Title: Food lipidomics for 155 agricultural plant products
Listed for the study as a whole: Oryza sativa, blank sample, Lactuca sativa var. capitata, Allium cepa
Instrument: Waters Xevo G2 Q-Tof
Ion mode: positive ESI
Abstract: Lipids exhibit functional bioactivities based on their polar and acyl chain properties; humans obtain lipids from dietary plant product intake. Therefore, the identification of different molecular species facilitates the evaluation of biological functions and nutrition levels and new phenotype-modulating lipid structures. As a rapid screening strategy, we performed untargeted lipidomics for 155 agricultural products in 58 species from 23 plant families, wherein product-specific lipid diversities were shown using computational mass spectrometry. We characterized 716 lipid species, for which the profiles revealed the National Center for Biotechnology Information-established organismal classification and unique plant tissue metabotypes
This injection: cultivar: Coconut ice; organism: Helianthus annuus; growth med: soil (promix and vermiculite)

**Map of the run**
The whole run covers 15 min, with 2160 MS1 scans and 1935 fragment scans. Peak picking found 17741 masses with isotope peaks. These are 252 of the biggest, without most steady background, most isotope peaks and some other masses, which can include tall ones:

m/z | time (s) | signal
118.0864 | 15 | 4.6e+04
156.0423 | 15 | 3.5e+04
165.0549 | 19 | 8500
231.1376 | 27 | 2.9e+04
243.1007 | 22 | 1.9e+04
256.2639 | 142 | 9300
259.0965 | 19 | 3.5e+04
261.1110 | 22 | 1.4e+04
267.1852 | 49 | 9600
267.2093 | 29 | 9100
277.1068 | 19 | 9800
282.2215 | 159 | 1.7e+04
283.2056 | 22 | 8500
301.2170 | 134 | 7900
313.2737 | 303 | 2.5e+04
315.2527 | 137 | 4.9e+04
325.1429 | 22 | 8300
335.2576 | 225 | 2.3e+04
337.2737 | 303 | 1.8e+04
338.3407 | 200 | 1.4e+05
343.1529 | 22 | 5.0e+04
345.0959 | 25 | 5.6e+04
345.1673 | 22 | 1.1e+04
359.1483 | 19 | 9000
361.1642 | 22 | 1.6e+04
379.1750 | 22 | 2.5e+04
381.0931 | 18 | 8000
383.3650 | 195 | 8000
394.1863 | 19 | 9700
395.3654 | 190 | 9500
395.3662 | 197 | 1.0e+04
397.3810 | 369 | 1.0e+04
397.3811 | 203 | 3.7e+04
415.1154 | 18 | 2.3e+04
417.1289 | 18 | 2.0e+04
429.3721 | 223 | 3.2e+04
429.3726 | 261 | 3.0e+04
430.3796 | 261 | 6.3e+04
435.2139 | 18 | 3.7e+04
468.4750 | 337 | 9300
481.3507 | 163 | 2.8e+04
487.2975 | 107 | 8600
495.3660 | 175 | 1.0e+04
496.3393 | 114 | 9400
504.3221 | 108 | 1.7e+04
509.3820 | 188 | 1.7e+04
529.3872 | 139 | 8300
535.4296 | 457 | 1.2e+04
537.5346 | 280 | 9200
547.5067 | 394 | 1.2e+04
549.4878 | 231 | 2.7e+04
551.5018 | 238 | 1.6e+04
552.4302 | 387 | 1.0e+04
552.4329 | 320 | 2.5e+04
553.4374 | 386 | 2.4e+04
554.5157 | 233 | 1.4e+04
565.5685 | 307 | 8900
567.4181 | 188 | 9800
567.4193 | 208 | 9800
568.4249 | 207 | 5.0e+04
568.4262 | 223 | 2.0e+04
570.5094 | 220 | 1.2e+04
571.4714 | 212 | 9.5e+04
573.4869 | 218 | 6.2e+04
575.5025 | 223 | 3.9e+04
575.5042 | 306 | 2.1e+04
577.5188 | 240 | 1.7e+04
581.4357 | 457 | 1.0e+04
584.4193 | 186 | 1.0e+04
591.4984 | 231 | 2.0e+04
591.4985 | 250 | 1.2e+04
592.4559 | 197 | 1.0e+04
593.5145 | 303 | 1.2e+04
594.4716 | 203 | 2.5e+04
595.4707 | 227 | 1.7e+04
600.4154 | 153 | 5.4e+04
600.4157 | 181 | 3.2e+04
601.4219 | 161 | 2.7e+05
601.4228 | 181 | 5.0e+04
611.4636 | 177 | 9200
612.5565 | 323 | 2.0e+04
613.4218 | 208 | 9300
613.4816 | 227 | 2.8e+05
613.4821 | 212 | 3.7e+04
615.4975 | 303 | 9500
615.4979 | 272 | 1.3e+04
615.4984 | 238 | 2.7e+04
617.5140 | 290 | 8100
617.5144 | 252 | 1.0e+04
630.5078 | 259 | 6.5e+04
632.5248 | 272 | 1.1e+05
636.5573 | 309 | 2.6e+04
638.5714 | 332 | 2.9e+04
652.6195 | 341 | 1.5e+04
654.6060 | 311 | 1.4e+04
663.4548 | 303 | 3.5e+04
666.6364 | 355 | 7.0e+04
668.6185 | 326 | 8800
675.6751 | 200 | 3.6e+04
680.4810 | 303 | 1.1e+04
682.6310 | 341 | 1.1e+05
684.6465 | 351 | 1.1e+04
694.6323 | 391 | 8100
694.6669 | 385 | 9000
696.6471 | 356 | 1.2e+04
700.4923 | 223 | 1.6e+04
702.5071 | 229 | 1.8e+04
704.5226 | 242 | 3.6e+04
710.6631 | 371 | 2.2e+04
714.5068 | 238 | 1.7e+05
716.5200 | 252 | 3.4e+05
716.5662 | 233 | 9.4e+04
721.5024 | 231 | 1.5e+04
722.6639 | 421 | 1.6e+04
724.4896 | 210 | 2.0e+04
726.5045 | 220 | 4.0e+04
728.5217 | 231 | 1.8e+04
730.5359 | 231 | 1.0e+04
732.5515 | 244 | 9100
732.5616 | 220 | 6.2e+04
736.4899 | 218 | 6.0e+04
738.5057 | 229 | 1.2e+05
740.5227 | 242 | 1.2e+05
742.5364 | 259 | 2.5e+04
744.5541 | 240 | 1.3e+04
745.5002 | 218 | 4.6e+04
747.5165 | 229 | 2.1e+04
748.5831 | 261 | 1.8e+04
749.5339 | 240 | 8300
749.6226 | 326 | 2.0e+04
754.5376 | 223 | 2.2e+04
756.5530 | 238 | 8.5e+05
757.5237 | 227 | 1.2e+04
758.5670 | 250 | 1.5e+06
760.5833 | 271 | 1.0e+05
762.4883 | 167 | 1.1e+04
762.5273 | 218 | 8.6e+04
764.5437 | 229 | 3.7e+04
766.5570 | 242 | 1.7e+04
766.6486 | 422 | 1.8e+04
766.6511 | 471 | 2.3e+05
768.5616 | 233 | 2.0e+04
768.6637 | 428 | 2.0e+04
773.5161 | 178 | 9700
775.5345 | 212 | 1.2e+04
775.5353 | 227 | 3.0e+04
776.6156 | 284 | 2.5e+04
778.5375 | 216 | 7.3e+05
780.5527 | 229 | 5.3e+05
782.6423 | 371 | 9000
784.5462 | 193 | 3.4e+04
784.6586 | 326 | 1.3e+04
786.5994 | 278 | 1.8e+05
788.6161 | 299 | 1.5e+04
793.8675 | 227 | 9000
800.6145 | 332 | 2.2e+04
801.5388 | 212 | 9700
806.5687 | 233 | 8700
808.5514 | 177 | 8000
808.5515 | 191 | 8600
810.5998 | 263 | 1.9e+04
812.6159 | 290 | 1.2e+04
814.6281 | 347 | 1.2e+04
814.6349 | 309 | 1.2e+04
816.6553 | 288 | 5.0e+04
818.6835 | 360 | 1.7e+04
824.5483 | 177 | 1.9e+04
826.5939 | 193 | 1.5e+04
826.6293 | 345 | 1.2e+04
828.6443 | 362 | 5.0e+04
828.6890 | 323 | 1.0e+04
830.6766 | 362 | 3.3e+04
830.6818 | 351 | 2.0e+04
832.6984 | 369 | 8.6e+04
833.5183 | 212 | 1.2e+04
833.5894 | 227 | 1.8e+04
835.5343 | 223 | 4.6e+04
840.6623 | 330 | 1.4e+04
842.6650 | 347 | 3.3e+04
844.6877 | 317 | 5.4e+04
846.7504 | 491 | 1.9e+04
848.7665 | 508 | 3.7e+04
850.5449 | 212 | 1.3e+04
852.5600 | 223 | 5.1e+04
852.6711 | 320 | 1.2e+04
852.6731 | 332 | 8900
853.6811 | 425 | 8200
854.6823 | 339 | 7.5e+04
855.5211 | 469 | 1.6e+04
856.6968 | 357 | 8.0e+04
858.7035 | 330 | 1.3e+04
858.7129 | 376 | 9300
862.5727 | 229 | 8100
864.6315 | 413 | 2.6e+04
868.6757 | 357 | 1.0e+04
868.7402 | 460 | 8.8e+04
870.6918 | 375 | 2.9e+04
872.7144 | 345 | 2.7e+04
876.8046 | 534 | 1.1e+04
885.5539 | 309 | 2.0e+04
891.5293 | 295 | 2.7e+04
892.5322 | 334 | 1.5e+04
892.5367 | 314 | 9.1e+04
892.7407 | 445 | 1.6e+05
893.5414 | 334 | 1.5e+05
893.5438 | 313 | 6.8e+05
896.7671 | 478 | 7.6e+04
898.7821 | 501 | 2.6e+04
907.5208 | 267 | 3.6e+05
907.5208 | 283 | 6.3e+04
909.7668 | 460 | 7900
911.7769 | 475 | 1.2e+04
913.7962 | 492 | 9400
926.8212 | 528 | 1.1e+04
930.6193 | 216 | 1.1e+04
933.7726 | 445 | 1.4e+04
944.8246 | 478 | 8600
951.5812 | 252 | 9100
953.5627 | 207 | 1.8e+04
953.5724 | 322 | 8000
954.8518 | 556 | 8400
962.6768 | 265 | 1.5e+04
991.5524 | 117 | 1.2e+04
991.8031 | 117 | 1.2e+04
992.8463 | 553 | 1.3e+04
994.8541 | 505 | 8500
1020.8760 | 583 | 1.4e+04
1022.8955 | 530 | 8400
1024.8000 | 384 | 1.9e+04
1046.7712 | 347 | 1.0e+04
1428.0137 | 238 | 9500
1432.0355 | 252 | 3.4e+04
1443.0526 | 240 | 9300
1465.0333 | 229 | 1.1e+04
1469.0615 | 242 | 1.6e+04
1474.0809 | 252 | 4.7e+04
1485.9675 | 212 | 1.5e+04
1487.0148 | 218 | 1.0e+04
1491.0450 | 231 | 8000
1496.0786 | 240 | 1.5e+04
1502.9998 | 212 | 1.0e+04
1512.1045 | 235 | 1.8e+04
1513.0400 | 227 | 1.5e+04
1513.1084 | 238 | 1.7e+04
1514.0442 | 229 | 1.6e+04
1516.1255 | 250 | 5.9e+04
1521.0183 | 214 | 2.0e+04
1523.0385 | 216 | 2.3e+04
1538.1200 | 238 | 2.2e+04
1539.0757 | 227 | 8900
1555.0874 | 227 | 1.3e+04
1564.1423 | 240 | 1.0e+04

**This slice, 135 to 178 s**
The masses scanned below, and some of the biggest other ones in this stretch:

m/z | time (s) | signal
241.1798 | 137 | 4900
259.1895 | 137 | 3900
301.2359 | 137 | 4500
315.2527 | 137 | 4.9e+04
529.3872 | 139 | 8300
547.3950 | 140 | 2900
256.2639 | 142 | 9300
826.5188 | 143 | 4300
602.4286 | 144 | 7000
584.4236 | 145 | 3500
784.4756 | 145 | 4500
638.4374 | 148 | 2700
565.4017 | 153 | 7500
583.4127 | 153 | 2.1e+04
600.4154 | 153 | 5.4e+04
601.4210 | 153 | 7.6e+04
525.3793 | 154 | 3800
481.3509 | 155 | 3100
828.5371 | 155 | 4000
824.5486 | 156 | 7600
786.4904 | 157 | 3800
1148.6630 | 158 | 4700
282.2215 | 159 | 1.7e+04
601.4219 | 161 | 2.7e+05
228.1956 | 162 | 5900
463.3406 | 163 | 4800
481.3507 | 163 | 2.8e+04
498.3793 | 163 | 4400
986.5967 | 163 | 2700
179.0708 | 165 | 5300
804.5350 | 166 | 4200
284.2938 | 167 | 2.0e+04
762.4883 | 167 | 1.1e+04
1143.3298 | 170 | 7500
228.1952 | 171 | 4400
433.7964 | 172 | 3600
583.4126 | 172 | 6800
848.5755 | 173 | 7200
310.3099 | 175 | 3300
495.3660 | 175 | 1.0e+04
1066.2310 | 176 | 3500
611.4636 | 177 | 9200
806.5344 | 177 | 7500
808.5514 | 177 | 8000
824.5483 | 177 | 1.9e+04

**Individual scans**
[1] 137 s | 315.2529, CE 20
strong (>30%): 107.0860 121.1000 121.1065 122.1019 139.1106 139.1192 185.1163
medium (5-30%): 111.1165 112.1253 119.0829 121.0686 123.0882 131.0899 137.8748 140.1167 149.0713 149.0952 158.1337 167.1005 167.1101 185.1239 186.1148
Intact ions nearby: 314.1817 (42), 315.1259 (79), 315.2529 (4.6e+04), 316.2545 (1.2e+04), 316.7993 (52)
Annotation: Tentatively Dibutyl sebacate, CCCCOC(=O)CCCCCCCCC(=O)OCCCC (C18H34O4, [M+H]+). (p = 0.52).
Chance of each structure for C18H34O4 [M+H]+: Dibutyl sebacate, CCCCOC(=O)CCCCCCCCC(=O)OCCCC 0.52; 10-octoxy-10-oxodecanoic acid, CCCCCCCCOC(=O)CCCCCCCCC(=O)O 0.05; bis(2-methylpropyl) decanedioate, CC(C)COC(=O)CCCCCCCCC(=O)OCC(C)C 0.04; something else 0.39

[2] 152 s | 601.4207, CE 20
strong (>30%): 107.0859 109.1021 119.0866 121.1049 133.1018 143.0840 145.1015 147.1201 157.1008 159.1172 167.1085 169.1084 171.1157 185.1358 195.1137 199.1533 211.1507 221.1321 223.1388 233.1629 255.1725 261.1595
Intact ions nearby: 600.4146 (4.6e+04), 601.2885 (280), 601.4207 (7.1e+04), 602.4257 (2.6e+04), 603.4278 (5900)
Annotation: Composition C40H57O4+; not identified further. (p = 1.00)

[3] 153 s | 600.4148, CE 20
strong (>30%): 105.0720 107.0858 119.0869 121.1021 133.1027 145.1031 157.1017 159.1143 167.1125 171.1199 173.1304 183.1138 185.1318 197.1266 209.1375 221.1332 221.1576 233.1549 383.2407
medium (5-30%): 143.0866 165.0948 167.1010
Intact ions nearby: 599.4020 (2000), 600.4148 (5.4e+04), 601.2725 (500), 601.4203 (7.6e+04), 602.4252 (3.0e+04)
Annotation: Fragments with one fitting formula: 121.1021 C9H13+. No formula scored well. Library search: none.

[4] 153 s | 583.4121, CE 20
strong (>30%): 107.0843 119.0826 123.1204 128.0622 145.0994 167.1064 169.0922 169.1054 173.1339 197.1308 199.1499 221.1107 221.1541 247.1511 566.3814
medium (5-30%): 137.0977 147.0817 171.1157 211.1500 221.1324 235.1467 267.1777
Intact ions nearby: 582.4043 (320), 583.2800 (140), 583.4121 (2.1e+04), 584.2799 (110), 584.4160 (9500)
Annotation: Composition C40H55O3+; not identified further. Another ion of the same compound would help confirm this. (p = 0.98)

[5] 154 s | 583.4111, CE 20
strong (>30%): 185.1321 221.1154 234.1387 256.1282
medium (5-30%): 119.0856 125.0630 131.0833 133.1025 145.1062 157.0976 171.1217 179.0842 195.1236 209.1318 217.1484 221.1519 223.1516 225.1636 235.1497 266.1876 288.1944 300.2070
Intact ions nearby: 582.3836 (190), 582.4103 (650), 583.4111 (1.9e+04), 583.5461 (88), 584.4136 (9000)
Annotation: Composition C40H55O3+; not identified further. Another ion of the same compound would help confirm this. (p = 0.97)

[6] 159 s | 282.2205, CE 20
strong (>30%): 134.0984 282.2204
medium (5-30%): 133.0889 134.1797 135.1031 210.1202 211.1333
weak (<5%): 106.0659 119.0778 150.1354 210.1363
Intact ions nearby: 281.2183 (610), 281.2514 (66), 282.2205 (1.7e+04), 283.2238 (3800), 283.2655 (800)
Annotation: Tentative composition C20H28N+. This scan alone may not settle the call. Some main peaks are unassigned, so the spectrum may be mixed.

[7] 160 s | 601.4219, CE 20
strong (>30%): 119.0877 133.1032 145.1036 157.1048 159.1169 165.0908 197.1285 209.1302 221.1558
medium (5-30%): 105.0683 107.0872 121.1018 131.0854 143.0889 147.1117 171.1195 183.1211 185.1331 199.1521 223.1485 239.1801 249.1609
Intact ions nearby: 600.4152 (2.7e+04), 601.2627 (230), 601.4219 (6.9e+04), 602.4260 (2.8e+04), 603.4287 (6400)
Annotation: Composition C40H57O4+; not identified further. (p = 0.99)

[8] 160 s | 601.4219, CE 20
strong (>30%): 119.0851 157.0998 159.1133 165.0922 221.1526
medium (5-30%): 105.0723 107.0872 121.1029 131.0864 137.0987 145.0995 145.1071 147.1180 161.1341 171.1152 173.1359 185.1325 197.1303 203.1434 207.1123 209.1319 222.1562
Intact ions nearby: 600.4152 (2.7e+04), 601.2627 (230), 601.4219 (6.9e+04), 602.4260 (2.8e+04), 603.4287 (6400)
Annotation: Composition C40H57O4+; not identified further. (p = 1.00) Class: Prenol lipids.

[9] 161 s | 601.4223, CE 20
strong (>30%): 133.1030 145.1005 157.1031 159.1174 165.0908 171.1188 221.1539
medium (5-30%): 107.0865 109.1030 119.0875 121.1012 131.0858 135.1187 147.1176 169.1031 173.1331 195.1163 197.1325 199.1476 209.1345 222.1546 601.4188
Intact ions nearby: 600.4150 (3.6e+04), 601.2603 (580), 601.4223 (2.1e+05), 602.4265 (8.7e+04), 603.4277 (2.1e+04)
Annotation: Composition C40H57O4+; not identified further. (p = 0.99).
Chance of each structure for C40H56O4 [M+H]+: 9'-cis-neoxanthin, CC(C=C=C1C(C)(C)CC(O)CC1(C)O)=CC=CC(C)=CC=CC=C(C)C=CC=C(C)C=CC12OC1(C)CC(O)CC2(C)C 0.15; Nostoxanthin, CC(C=CC=C(C)C=CC1=C(C)CC(O)C(O)C1(C)C)=CC=CC=C(C)C=CC=C(C)C=CC1=C(C)CC(O)C(O)C1(C)C 0.03; something else 0.82

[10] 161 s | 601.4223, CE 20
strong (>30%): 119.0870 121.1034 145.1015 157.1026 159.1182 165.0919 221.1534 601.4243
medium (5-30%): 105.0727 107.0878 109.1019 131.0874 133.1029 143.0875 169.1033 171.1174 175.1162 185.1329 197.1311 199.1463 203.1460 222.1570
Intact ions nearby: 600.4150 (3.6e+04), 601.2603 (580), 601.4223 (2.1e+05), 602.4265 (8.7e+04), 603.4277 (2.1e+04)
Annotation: Composition C40H57O4+; not identified further. (p = 0.99)

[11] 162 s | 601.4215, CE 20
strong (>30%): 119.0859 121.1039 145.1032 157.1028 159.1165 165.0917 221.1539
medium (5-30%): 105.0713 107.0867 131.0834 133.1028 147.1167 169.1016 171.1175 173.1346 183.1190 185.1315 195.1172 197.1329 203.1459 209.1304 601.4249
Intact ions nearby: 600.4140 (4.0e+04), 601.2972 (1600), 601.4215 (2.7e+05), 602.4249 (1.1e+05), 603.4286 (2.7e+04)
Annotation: Composition C40H57O4+; not identified further. (p = 1.00) Class: Prenol lipids.

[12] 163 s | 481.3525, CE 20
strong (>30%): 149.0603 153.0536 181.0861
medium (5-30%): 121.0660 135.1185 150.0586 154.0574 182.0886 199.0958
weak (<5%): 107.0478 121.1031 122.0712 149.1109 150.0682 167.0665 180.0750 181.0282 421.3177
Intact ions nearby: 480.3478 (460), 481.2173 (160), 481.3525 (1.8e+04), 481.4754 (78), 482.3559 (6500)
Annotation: [M+H]+ of C28H48O6; a weak lead is CCCCCCCCCCCCCCCC(O)CC(=O)OCCCc1cc(O)c(O)c(OC)c1 or something close to it. (p = 0.52). Class: Fatty Acyls.
Chance of each structure for C28H48O6 [M+H]+: CCCCCCCCCCCCCCCC(O)CC(=O)OCCCc1cc(O)c(O)c(OC)c1 0.10; CCCCCCC(C)CCCCCCCC(O)CC(=O)OCCCc1cc(O)c(O)c(OC)c1 (in silico) 0.05; something else 0.85

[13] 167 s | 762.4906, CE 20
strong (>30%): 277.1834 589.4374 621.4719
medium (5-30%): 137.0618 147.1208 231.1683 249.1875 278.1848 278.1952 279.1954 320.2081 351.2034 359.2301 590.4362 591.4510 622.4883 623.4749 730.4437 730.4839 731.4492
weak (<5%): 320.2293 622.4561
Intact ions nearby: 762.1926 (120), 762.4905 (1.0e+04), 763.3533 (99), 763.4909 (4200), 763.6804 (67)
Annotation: Neutral losses: C2H8NO4P to 621.4719. A weak lead: PE 34:3;O3, C39H72NO11P, [M+H]+. (p = 0.53)

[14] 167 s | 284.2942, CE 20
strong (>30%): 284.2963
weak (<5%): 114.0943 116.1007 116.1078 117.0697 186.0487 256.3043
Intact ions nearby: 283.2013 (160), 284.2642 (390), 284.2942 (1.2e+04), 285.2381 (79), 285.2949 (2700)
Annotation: Tentative composition C18H38NO+.

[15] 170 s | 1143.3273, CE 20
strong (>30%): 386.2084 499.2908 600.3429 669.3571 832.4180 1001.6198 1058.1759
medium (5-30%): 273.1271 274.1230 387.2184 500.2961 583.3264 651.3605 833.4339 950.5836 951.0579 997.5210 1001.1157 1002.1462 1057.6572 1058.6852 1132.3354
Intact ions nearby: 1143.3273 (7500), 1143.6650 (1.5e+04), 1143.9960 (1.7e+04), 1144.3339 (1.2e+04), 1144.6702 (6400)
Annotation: Likely multiply charged ion. Another ion of the same compound would help confirm this. (p = 0.90) The spectrum may be mixed.

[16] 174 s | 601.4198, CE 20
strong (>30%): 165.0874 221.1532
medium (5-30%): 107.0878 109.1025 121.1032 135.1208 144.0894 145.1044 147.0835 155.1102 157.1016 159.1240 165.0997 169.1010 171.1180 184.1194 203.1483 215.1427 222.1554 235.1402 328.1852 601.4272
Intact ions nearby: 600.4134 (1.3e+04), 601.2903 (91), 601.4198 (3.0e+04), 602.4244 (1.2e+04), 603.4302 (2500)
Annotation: Composition C40H57O4+; not identified further. This scan alone may not settle the call. (p = 0.97)

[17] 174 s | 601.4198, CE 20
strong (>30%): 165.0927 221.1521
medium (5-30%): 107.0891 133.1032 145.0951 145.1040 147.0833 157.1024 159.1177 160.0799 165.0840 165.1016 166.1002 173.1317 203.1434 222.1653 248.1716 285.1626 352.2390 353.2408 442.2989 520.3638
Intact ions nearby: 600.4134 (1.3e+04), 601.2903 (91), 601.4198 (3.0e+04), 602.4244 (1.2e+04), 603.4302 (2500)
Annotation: Tentative composition C35H57N2O6+. (p = 0.66)

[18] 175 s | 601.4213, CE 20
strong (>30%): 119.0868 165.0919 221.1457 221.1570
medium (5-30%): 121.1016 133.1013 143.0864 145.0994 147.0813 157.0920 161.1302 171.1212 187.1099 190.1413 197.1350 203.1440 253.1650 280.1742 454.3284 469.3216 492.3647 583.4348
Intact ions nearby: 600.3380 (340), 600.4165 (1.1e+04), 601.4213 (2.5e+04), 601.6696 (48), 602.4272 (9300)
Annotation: Composition C40H57O4+; not identified further. This scan alone may not settle the call.

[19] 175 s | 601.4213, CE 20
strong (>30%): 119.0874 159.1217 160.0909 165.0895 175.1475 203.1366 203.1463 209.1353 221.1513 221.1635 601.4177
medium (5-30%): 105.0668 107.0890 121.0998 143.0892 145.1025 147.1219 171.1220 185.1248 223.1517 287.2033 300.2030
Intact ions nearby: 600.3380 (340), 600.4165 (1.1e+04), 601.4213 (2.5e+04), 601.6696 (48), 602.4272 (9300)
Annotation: Composition C40H57O4+; not identified further. This scan alone may not settle the call. Some main peaks are unassigned, so the spectrum may be mixed.

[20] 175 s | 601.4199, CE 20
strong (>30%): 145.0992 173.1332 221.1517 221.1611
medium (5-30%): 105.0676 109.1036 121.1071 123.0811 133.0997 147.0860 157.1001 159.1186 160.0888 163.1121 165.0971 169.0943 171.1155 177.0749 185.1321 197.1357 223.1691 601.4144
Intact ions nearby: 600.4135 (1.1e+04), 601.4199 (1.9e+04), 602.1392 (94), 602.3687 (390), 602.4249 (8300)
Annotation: Composition C40H57O4+; not identified further. (p = 0.97) Class: Prenol lipids. This scan alone may not settle the call.

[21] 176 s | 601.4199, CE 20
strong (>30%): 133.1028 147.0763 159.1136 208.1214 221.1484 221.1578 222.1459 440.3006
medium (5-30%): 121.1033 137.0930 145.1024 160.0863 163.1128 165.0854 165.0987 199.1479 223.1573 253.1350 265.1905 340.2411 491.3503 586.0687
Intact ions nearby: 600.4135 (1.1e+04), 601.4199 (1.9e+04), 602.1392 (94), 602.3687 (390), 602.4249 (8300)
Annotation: Composition C40H57O4+; not identified further. This scan alone may not settle the call. Some main peaks are unassigned, so the spectrum may be mixed.

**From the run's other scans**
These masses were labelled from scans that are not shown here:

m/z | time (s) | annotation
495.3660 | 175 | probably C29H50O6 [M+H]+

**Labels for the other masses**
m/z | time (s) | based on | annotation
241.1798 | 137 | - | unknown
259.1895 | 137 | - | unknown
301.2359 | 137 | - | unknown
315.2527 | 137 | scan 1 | tentatively Dibutyl sebacate, C18H34O4 [M+H]+, usually a lab contaminant
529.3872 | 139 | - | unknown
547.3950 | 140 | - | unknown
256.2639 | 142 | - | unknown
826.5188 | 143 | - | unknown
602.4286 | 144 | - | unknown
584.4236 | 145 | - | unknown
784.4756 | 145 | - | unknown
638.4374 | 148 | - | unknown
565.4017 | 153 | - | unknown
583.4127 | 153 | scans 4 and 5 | probably C40H55O3+
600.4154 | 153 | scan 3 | unknown
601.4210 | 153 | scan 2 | C40H57O4+
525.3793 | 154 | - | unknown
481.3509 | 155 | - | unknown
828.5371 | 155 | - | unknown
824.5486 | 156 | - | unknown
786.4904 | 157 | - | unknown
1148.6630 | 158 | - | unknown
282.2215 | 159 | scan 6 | tentatively C20H28N+ (the spectrum may be mixed)
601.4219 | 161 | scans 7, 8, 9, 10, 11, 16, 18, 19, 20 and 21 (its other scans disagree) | C40H57O4+
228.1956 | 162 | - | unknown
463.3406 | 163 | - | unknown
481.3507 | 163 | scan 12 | tentatively CCCCCCCCCCCCCCCC(O)CC(=O)OCCCc1cc(O)c(O)c(OC)c1 or an isomer, C28H48O6 [M+H]+
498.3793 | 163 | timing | probably [M+NH4]+ of the molecule that gives 481.3507 (C28H48O6)
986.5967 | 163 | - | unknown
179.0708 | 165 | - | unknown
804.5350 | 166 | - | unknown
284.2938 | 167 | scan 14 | tentatively C18H38NO+
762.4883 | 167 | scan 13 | tentatively PE 34:3;O3, C39H72NO11P [M+H]+
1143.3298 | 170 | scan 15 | probably a multiply charged ion
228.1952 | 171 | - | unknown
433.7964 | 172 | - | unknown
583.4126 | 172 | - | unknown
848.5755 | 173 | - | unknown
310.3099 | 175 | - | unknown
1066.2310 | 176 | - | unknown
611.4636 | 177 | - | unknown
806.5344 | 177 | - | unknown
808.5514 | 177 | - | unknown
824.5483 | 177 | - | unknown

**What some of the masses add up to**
- At 163 s, 2 masses probably come from one molecule, tentatively CCCCCCCCCCCCCCCC(O)CC(=O)OCCCc1cc(O)c(O)c(OC)c1 or an isomer (C28H48O6): 481.3507 [M+H]+ and 498.3793 [M+NH4]+.